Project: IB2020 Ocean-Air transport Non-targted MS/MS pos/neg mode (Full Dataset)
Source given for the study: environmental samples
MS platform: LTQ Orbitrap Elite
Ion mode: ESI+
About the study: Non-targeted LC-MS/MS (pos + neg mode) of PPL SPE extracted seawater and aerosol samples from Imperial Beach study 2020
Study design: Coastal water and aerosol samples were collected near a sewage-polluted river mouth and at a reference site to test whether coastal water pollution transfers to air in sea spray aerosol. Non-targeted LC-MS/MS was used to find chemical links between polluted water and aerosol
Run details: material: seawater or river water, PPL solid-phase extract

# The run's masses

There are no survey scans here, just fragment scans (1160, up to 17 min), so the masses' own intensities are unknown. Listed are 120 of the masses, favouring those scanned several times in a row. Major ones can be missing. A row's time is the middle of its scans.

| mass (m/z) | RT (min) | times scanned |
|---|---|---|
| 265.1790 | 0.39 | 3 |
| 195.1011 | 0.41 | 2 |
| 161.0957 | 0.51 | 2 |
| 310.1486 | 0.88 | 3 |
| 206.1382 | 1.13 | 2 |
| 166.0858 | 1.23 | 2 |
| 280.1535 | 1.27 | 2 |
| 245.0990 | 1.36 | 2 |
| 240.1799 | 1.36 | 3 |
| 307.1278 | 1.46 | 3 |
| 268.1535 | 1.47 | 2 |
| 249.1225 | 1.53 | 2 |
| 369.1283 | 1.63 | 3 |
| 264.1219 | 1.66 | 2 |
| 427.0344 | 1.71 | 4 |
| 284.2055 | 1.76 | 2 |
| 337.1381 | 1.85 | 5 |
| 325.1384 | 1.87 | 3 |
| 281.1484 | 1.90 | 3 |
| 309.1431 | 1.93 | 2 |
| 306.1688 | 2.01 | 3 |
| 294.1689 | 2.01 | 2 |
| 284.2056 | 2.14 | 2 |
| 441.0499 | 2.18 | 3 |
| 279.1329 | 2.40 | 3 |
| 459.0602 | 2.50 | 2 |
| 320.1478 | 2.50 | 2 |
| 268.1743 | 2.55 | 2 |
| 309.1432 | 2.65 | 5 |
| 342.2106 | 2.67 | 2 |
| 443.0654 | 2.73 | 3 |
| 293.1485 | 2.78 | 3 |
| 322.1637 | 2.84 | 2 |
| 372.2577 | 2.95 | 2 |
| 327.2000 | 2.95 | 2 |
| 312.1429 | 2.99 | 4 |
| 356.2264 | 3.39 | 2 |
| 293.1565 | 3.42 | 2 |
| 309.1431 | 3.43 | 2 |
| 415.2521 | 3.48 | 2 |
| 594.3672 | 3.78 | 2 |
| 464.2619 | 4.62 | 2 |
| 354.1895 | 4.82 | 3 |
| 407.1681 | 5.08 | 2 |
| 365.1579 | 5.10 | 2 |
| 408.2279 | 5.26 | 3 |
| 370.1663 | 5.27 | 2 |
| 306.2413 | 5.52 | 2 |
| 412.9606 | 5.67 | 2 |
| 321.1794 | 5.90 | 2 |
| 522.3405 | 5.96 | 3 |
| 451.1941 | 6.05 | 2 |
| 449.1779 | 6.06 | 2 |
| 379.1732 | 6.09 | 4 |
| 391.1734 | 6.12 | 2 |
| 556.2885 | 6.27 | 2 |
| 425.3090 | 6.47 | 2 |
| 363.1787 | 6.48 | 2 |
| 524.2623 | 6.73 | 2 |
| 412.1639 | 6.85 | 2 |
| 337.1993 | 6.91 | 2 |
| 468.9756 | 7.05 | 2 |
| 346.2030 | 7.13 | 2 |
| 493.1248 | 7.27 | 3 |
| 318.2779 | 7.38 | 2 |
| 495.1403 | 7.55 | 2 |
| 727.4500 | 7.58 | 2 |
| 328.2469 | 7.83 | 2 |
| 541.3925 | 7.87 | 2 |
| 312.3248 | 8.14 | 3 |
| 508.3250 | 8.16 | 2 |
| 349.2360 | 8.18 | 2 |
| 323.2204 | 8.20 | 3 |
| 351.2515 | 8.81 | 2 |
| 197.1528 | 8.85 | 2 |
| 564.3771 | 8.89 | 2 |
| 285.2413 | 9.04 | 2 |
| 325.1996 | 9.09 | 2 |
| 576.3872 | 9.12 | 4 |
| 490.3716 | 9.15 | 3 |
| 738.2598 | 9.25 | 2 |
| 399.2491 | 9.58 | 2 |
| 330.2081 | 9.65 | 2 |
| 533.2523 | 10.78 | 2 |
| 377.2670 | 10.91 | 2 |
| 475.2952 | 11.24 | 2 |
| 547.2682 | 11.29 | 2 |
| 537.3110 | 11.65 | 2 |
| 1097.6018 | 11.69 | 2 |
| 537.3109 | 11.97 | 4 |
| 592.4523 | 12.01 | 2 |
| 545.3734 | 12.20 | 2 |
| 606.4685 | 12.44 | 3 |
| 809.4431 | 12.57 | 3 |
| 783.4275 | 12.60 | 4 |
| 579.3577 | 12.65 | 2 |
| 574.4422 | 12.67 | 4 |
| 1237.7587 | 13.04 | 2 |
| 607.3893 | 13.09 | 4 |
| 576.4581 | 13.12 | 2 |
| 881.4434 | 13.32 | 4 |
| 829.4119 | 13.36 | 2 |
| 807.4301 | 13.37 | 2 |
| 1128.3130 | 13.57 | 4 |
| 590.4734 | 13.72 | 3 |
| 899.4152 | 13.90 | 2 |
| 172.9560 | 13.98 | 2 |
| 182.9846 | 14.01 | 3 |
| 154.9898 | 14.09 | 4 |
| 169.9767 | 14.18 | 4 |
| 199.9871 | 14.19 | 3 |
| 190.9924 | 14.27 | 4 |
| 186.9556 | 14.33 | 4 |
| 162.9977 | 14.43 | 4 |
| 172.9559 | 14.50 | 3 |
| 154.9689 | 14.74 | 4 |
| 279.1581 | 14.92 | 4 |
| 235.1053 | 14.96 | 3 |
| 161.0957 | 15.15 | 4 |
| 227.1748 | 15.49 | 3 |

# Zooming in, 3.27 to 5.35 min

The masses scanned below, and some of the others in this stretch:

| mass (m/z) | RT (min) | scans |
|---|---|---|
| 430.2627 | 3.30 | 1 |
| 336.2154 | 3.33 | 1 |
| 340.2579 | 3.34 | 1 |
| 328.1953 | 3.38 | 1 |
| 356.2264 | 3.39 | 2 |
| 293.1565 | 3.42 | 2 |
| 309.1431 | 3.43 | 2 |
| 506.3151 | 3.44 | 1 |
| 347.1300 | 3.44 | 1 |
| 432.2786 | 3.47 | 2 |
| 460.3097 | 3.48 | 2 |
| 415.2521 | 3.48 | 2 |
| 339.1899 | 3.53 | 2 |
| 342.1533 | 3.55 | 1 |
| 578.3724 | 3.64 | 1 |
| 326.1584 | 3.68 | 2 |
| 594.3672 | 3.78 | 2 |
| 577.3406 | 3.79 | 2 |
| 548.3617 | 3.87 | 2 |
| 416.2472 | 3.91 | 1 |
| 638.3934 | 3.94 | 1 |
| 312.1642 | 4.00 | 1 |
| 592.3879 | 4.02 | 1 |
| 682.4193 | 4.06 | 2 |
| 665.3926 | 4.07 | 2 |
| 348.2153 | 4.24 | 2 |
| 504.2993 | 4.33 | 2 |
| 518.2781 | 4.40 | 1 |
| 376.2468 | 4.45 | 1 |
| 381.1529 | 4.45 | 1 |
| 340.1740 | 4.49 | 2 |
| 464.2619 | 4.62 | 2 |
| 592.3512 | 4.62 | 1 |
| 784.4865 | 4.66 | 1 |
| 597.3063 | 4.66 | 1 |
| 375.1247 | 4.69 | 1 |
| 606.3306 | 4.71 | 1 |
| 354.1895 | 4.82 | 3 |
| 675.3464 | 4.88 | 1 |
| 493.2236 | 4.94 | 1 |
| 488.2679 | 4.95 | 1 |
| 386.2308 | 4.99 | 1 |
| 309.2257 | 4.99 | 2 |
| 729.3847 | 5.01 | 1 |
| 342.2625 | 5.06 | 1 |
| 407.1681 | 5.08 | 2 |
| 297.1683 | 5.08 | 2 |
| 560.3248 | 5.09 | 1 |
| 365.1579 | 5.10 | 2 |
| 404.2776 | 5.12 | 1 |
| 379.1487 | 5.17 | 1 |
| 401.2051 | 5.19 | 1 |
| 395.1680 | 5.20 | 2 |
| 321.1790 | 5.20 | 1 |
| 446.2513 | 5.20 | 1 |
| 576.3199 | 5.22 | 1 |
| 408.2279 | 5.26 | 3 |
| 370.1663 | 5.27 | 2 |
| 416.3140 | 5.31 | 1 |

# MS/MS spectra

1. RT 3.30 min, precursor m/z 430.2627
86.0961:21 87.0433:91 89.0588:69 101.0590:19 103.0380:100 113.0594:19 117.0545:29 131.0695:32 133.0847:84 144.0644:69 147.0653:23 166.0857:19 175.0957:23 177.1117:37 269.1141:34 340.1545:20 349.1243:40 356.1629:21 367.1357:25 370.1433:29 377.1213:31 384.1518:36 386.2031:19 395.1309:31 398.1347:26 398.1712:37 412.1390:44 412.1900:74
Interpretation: The ion is C18H40NO10+. Estimated probability 0.98. Class: Carboxylic acids and derivatives. This scan alone may not settle the call.
Peak assignments:
- m/z 177.1117 C8H17O4+
- m/z 175.0957 C8H15O4+
- m/z 166.0857 C9H12NO2+
- m/z 133.0847 C6H13O3+
- m/z 131.0695 C6H11O3+
- m/z 117.0545 C5H9O3+
- m/z 113.0594 C6H9O2+
- m/z 103.0380 C4H7O3+
- m/z 101.0590 C5H9O2+
- m/z 89.0588 C4H9O2+
- m/z 87.0433 C4H7O2+

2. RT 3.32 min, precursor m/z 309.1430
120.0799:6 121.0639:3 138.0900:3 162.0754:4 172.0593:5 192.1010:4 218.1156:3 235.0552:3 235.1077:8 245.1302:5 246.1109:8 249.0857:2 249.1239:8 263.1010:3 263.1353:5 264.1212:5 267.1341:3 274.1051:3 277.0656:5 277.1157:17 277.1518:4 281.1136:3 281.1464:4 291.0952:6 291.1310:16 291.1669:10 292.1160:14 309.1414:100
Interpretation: Likely formula C15H20N2O5 ([M+H]+, ion C15H21N2O5+). Estimated probability 0.87.
Candidates for C15H20N2O5 [M+H]+, with the chance of each:
- NC(Cc1ccccc1)C(=O)NC(CCCC(=O)O)C(=O)O (in silico), p=12%
- none of these, p=88%
Peak assignments:
- m/z 309.1414 precursor
- m/z 292.1160 C15H18NO5+ (loss of NH3)
- m/z 291.1310 C15H19N2O4+ (loss of H2O)
- m/z 277.1157 C14H17N2O4+ (loss of CH4O)
- m/z 274.1051 C15H16NO4+ (loss of H2O + NH3)
- m/z 264.1212 C14H18NO4+ (loss of CH3NO)
- m/z 263.1010 C13H15N2O4+ (loss of C2H6O)
- m/z 249.0857 C12H13N2O4+ (loss of C3H8O)
- m/z 246.1109 C14H16NO3+ (loss of CH5NO2)
- m/z 218.1156 C13H16NO2+ (loss of C2H5NO3)
- m/z 192.1010 C11H14NO2+ (loss of C4H7NO3)
- m/z 172.0593 C7H10NO4+ (loss of C8H11NO)
- m/z 162.0754 C6H12NO4+ (loss of C9H9NO)
- m/z 138.0900 C8H12NO+ (loss of C7H9NO4)
- m/z 121.0639 C8H9O+ (loss of C7H12N2O4)
- m/z 120.0799 C8H10N+ (loss of C7H11NO5)

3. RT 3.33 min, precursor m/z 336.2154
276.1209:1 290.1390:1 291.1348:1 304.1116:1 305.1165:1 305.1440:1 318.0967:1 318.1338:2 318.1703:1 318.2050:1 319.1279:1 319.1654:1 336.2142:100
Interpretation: Tentative composition C19H30NO4+. This scan alone may not settle the call.

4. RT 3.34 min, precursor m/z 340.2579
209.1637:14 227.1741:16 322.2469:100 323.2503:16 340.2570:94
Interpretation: [M+H]+ of C18H33N3O3, probably O=C1CCCCCNC(=O)CCCCCNC(=O)CCCCCN1. Estimated probability 0.75. Class: Lactams.
Candidates for C18H33N3O3 [M+H]+, with the chance of each:
- O=C1CCCCCNC(=O)CCCCCNC(=O)CCCCCN1, p=75%
- none of these, p=25%
Peak assignments:
- m/z 340.2570 precursor
- m/z 322.2469 C18H32N3O2+ (loss of H2O)
- m/z 227.1741 C12H23N2O2+ (loss of C6H11NO)
- m/z 209.1637 C12H21N2O+ (loss of C6H13NO2)

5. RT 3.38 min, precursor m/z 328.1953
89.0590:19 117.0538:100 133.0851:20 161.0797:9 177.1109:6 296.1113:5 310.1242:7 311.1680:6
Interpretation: [M+NH4]+ of C13H26O8, probably COC(=O)COCCOCCOCCOCCOCCO. Estimated probability 0.72. Class: Carboxylic acids and derivatives.
Candidates for C13H26O8 [M+NH4]+, with the chance of each:
- COC(=O)COCCOCCOCCOCCOCCO, p=72%
- none of these, p=28%
Peak assignments:
- m/z 311.1680 C13H27O8+ (loss of NH3)
- m/z 177.1109 C8H17O4+ (*CCOCCOCCOCCO)
- m/z 161.0797 C7H13O4+
- m/z 133.0851 C6H13O3+ (*CCOCCOCCO)
- m/z 117.0538 C5H9O3+
- m/z 89.0590 C4H9O2+ (*CCOCCO)

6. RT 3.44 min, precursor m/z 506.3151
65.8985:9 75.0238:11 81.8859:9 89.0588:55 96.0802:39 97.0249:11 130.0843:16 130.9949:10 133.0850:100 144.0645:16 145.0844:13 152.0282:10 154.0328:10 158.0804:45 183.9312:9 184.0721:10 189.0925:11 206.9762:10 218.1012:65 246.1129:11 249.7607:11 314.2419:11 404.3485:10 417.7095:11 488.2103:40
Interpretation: The ion is C21H48NO12+. This scan alone may not settle the call. Estimated probability 0.94.
Peak assignments:
- m/z 218.1012 C9H16NO5+
- m/z 158.0804 C7H12NO3+
- m/z 154.0328 C3H8NO6+
- m/z 145.0844 C7H13O3+
- m/z 133.0850 C6H13O3+
- m/z 89.0588 C4H9O2+

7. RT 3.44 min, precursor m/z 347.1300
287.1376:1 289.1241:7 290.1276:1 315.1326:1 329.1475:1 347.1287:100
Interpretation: Tentative composition C13H24NaO9+. Estimated probability 0.83.
Peak assignments:
- m/z 347.1287 precursor
- m/z 289.1241 C11H22NaO7+ (loss of C2H2O2)

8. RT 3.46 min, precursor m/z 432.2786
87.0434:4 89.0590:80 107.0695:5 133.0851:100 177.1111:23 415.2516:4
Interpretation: [M+NH4]+ of C18H38O10, probably Nonaethylene glycol, OCCOCCOCCOCCOCCOCCOCCOCCOCCO. Estimated probability 0.88. Class: Organooxygen compounds.
Candidates for C18H38O10 [M+NH4]+, with the chance of each:
- Nonaethylene glycol, OCCOCCOCCOCCOCCOCCOCCOCCOCCO, p=88%
- none of these, p=12%
Peak assignments:
- m/z 415.2516 C18H39O10+ (loss of NH3)
- m/z 177.1111 C8H17O4+ (*CCOCCOCCOCCO)
- m/z 133.0851 C6H13O3+ (*CCOCCOCCO)
- m/z 107.0695 C4H11O3+ (*OCCOCCO)
- m/z 89.0590 C4H9O2+ (*CCOCCO)

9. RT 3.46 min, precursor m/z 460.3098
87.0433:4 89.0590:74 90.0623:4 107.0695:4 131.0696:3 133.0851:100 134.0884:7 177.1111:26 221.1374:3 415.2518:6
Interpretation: Tentatively PEG-10EO, CCOCCOCCOCCOCCOCCOCCOCCOCCOCCO (C20H42O10, [M+NH4]+). Estimated probability 0.55. Class: Organooxygen compounds.
Candidates for C20H42O10 [M+NH4]+, with the chance of each:
- PEG-10EO, CCOCCOCCOCCOCCOCCOCCOCCOCCOCCO, p=55%
- none of these, p=45%
Peak assignments:
- m/z 415.2518 C18H39O10+ (loss of C2H7N)
- m/z 177.1111 C8H17O4+
- m/z 133.0851 C6H13O3+
- m/z 107.0695 C4H11O3+
- m/z 89.0590 C4H9O2+

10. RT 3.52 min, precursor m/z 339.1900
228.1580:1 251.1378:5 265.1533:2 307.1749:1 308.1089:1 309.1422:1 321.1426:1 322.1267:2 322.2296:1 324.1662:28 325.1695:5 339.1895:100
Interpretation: Tentative formulas, best first: C17H27N2O5+, score 0.94. If right, neutral C17H26N2O5, [M+H]+. If C17H27N2O5+: fragment formulas: 265.1533 C14H21N2O3+, 251.1378 C13H19N2O3+. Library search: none.

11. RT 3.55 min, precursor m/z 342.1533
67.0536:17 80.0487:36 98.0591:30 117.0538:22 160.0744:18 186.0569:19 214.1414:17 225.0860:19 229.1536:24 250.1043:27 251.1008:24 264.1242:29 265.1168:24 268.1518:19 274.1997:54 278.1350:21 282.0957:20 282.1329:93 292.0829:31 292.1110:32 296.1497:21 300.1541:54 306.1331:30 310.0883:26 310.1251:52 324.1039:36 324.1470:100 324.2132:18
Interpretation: The ion is C16H24NO7+. This scan alone may not settle the call.

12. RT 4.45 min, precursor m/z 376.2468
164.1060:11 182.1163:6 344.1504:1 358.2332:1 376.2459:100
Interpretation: The ion is C22H34NO4+. Estimated probability 0.99.
Peak assignments:
- m/z 376.2459 precursor
- m/z 182.1163 C10H16NO2+ (loss of C12H18O2)
- m/z 164.1060 C10H14NO+

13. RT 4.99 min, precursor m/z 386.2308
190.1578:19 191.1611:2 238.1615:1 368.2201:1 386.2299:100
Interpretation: Tentative composition C23H32NO4+. Estimated probability 0.52.
Peak assignments:
- m/z 386.2299 precursor
- m/z 368.2201 C23H30NO3+ (loss of H2O)
- m/z 190.1578 C13H20N+ (loss of C10H12O4)

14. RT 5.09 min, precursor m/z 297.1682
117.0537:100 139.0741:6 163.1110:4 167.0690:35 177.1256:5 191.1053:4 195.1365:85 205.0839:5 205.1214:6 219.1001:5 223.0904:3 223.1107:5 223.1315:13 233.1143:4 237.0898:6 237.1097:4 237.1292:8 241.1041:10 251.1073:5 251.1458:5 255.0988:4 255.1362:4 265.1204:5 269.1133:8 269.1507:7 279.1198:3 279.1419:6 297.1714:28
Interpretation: Tentative composition C16H25O5+. Estimated probability 0.82.
Peak assignments:
- m/z 237.1097 C13H17O4+ (loss of C3H8O)
- m/z 223.1315 C13H19O3+ (loss of C3H6O2)
- m/z 219.1001 C13H15O3+
- m/z 205.1214 C13H17O2+ (loss of C3H8O3)
- m/z 195.1365 C12H19O2+ (loss of C4H6O3)
- m/z 191.1053 C12H15O2+ (loss of C4H10O3)
- m/z 177.1256 C12H17O+ (loss of C4H8O4)
- m/z 167.0690 C9H11O3+ (loss of C7H14O2)
- m/z 163.1110 C11H15O+ (loss of C5H10O4)
- m/z 139.0741 C8H11O2+ (loss of C8H14O3)
- m/z 117.0537 C5H9O3+ (loss of C11H16O2)

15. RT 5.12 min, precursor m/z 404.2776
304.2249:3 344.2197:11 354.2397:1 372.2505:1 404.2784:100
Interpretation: Tentative composition C24H38NO4+. Estimated probability 0.74.
Peak assignments:
- m/z 404.2784 precursor
- m/z 372.2505 C23H34NO3+ (loss of CH4O)
- m/z 354.2397 C23H32NO2+
- m/z 344.2197 C21H30NO3+ (loss of C3H8O)
- m/z 304.2249 C19H30NO2+ (loss of C5H8O2)

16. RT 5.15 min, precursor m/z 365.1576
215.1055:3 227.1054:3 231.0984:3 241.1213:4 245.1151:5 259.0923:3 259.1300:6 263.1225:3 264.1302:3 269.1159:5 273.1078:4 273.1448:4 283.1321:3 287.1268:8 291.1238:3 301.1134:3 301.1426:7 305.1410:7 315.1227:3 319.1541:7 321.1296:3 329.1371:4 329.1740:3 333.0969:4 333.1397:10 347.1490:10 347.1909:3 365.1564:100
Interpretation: The ion is C19H25O7+. This scan alone may not settle the call.

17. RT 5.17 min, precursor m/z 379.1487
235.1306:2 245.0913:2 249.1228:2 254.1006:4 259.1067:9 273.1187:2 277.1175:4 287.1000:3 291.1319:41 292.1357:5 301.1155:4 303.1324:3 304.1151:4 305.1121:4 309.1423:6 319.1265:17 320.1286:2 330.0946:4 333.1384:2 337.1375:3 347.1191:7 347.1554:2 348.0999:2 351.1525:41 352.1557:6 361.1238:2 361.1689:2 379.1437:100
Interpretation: Mass differences fit CO to 351.1525, C2H4O2 to 319.1265. Tentative formulas, best first: C18H23N2O7+, score 0.53. If right, neutral C18H22N2O7, [M+H]+. If C18H23N2O7+: fragment formulas: 351.1525 C17H23N2O6+, 337.1375 C16H21N2O6+, 330.0946 C17H16NO6+, 319.1265 C16H19N2O5+, 309.1423 C15H21N2O5+, 305.1121 C15H17N2O5+, 304.1151 C16H18NO5+, 303.1324 C16H19N2O4+, 301.1155 C16H17N2O4+, 291.1319 C15H19N2O4+, 287.1000 C15H15N2O4+, 259.1067 C14H15N2O3+, 254.1006 C12H16NO5+, 235.1306 C14H19O3+. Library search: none.

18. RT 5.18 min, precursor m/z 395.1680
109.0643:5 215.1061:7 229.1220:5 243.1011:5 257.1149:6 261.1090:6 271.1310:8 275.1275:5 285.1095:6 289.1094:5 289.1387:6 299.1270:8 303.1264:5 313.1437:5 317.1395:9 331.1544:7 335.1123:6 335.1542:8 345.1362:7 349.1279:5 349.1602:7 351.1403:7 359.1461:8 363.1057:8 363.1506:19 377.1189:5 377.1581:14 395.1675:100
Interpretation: Likely formula C20H26O8 ([M+H]+, ion C20H27O8+).

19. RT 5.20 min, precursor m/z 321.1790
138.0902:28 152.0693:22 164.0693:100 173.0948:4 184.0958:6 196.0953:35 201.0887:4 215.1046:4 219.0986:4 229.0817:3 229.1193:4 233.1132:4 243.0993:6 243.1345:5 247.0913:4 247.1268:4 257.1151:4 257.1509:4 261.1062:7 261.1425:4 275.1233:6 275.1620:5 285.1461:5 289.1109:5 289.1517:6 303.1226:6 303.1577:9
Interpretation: Tentative composition C17H25N2O4+. Estimated probability 0.60.
Peak assignments:
- m/z 257.1151 C16H17O3+
- m/z 243.0993 C15H15O3+
- m/z 215.1046 C14H15O2+ (loss of C3H10N2O2)
- m/z 201.0887 C13H13O2+ (loss of C4H12N2O2)
- m/z 196.0953 C10H14NO3+ (loss of C7H11NO)
- m/z 184.0958 C9H14NO3+ (loss of C8H11NO)
- m/z 164.0693 C9H10NO2+ (loss of C8H15NO2)
- m/z 152.0693 C8H10NO2+ (loss of C9H15NO2)
- m/z 138.0902 C8H12NO+ (loss of C9H13NO3)

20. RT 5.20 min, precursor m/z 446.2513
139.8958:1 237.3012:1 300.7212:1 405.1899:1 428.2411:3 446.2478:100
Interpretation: Tentative formulas, best first: C25H36NO6+, score 0.78. If right, neutral C25H35NO6, [M+H]+. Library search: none.

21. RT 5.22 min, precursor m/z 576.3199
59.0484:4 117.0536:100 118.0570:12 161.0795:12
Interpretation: Tentatively COC(=O)COCCOCCOCCOCCOCCOCCOCCOCCOCCOCC(=O)OC (C24H46O14, [M+NH4]+). Estimated probability 0.55. Class: Carboxylic acids and derivatives.
Candidates for C24H46O14 [M+NH4]+, with the chance of each:
- COC(=O)COCCOCCOCCOCCOCCOCCOCCOCCOCCOCC(=O)OC, p=55%
- O=C(O)CCOCCOCCOCCOCCOCCOCCOCCOCCOCCOCCC(=O)O, p=8%
- none of these, p=37%
Peak assignments:
- m/z 161.0795 C7H13O4+
- m/z 117.0536 C5H9O3+
- m/z 59.0484 C3H7O+

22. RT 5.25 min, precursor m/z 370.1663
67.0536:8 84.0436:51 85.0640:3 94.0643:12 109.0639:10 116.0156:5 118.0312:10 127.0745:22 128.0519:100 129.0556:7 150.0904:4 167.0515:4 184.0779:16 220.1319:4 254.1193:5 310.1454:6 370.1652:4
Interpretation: Likely formula C18H27NO5S ([M+H]+, ion C18H28NO5S+). Estimated probability 0.84.
Peak assignments:
- m/z 370.1652 precursor
- m/z 310.1454 C16H24NO3S+ (loss of C2H4O2)
- m/z 254.1193 C13H20NO2S+ (loss of C5H8O3)
- m/z 220.1319 C13H18NO2+ (loss of C5H10O3S)
- m/z 184.0779 C9H14NOS+ (loss of C9H14O4)
- m/z 167.0515 C9H11OS+
- m/z 128.0519 C6H10NS+
- m/z 127.0745 C7H11O2+
- m/z 118.0312 C4H8NOS+
- m/z 116.0156 C4H6NOS+
- m/z 109.0639 C7H9O+
- m/z 94.0643 C6H8N+
- m/z 84.0436 C4H6NO+
- m/z 67.0536 C5H7+

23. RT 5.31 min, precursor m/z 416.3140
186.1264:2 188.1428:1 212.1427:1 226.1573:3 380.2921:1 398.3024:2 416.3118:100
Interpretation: The ion is C26H42NO3+. Estimated probability 1.00.
Peak assignments:
- m/z 416.3118 precursor
- m/z 398.3024 C26H40NO2+ (loss of H2O)
- m/z 380.2921 C26H38NO+ (loss of 2 H2O)
- m/z 226.1573 C16H20N+ (loss of C10H22O3)
- m/z 212.1427 C15H18N+
- m/z 188.1428 C13H18N+
- m/z 186.1264 C13H16N+

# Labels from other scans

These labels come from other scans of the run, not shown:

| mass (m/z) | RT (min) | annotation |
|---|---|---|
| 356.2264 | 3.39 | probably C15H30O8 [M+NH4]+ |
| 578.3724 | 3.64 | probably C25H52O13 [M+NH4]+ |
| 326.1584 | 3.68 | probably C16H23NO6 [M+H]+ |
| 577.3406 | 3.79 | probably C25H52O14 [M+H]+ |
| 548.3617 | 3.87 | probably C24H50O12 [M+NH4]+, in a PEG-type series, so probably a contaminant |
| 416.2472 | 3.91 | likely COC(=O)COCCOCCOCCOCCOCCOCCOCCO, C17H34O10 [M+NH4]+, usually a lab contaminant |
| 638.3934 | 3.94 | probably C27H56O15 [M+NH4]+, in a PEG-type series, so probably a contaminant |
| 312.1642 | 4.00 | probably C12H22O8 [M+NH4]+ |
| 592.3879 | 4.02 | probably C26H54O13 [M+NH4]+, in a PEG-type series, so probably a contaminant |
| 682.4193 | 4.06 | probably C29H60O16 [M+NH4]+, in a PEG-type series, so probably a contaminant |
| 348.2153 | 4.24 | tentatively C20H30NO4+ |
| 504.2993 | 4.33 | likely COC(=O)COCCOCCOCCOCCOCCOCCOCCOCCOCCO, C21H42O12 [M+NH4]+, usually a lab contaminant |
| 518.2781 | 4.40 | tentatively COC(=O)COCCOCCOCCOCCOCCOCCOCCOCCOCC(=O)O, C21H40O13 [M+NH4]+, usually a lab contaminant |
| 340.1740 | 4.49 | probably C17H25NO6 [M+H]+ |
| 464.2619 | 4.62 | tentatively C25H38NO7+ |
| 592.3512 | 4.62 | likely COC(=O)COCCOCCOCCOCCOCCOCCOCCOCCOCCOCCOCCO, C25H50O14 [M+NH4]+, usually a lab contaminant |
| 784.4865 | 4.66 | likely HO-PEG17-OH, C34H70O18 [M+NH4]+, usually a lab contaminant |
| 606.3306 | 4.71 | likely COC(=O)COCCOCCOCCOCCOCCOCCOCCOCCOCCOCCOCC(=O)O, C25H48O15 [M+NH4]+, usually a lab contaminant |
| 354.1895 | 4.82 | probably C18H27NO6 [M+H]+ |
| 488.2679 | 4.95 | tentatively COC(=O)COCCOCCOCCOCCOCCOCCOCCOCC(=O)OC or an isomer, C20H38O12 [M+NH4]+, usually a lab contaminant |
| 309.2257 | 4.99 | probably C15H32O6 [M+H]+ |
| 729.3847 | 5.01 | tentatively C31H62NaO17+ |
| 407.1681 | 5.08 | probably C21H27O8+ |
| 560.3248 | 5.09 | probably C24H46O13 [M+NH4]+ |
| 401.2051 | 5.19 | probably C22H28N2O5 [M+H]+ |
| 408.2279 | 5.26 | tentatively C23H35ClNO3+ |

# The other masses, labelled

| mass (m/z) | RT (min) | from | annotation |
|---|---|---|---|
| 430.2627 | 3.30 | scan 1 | probably C18H40NO10+ |
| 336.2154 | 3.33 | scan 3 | tentatively C19H30NO4+ |
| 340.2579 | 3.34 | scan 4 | likely O=C1CCCCCNC(=O)CCCCCNC(=O)CCCCCN1, C18H33N3O3 [M+H]+, usually a lab contaminant |
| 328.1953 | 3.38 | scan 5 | likely COC(=O)COCCOCCOCCOCCOCCO, C13H26O8 [M+NH4]+, usually a lab contaminant |
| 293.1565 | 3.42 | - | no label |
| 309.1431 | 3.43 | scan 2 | probably C15H20N2O5 [M+H]+ |
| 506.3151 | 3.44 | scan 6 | probably C21H48NO12+, in a PEG-type series, so probably a contaminant |
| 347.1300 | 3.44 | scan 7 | tentatively C13H24NaO9+ |
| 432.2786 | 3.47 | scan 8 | likely Nonaethylene glycol, C18H38O10 [M+NH4]+, usually a lab contaminant |
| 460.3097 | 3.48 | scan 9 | tentatively PEG-10EO, C20H42O10 [M+NH4]+, usually a lab contaminant |
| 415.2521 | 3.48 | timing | probably [M+H]+ of the molecule that gives 432.2786 (likely Nonaethylene glycol), usually a lab contaminant |
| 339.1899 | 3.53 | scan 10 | no label |
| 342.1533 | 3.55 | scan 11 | probably C16H24NO7+ |
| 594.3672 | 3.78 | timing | probably [M+NH4]+ of the molecule that gives 577.3406 (C25H52O14) |
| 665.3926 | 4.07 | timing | probably [M+H]+ of the molecule that gives 682.4193 (C29H60O16), in a PEG-type series, so probably a contaminant |
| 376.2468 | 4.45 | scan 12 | C22H34NO4+ |
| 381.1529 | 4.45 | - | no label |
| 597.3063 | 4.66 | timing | probably [M+Na]+ of the molecule that gives 592.3512 (likely COC(=O)COCCOCCOCCOCCOCCOCCOCCOCCOCCOCCOCCO), usually a lab contaminant |
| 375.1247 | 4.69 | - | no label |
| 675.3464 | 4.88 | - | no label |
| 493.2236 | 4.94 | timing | probably [M+Na]+ of the molecule that gives 488.2679 (tentatively COC(=O)COCCOCCOCCOCCOCCOCCOCCOCC(=O)OC or an isomer), usually a lab contaminant |
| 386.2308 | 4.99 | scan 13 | tentatively C23H32NO4+ |
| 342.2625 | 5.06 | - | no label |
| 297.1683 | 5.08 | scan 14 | tentatively C16H25O5+ |
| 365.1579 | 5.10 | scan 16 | probably C19H25O7+ |
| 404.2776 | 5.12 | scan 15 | tentatively C24H38NO4+ |
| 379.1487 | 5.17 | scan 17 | no label |
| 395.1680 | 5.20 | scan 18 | probably C20H26O8 [M+H]+ |
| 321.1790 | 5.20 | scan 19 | tentatively C17H25N2O4+ |
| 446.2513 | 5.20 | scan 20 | no label |
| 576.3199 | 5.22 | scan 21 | tentatively COC(=O)COCCOCCOCCOCCOCCOCCOCCOCCOCCOCC(=O)OC, C24H46O14 [M+NH4]+, usually a lab contaminant |
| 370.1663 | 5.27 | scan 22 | probably C18H27NO5S [M+H]+ |
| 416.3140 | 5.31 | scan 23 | C26H42NO3+ |

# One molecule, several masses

- At 3.47 min, 2 masses probably come from one molecule, likely Nonaethylene glycol (C18H38O10), usually a lab contaminant: 432.2786 [M+NH4]+ and 415.2521 [M+H]+.
- At 3.79 min, 2 masses probably come from one molecule, C25H52O14: 577.3406 [M+H]+ and 594.3672 [M+NH4]+.
- At 4.06 min, 2 masses probably come from one molecule, C29H60O16, in a PEG-type series, so probably a contaminant: 682.4193 [M+NH4]+ and 665.3926 [M+H]+.
- At 4.62 min, 2 masses probably come from one molecule, likely COC(=O)COCCOCCOCCOCCOCCOCCOCCOCCOCCOCCOCCO (C25H50O14), usually a lab contaminant: 592.3512 [M+NH4]+ and 597.3063 [M+Na]+.
- At 4.95 min, 2 masses probably come from one molecule, tentatively COC(=O)COCCOCCOCCOCCOCCOCCOCCOCC(=O)OC or an isomer (C20H38O12), usually a lab contaminant: 488.2679 [M+NH4]+ and 493.2236 [M+Na]+.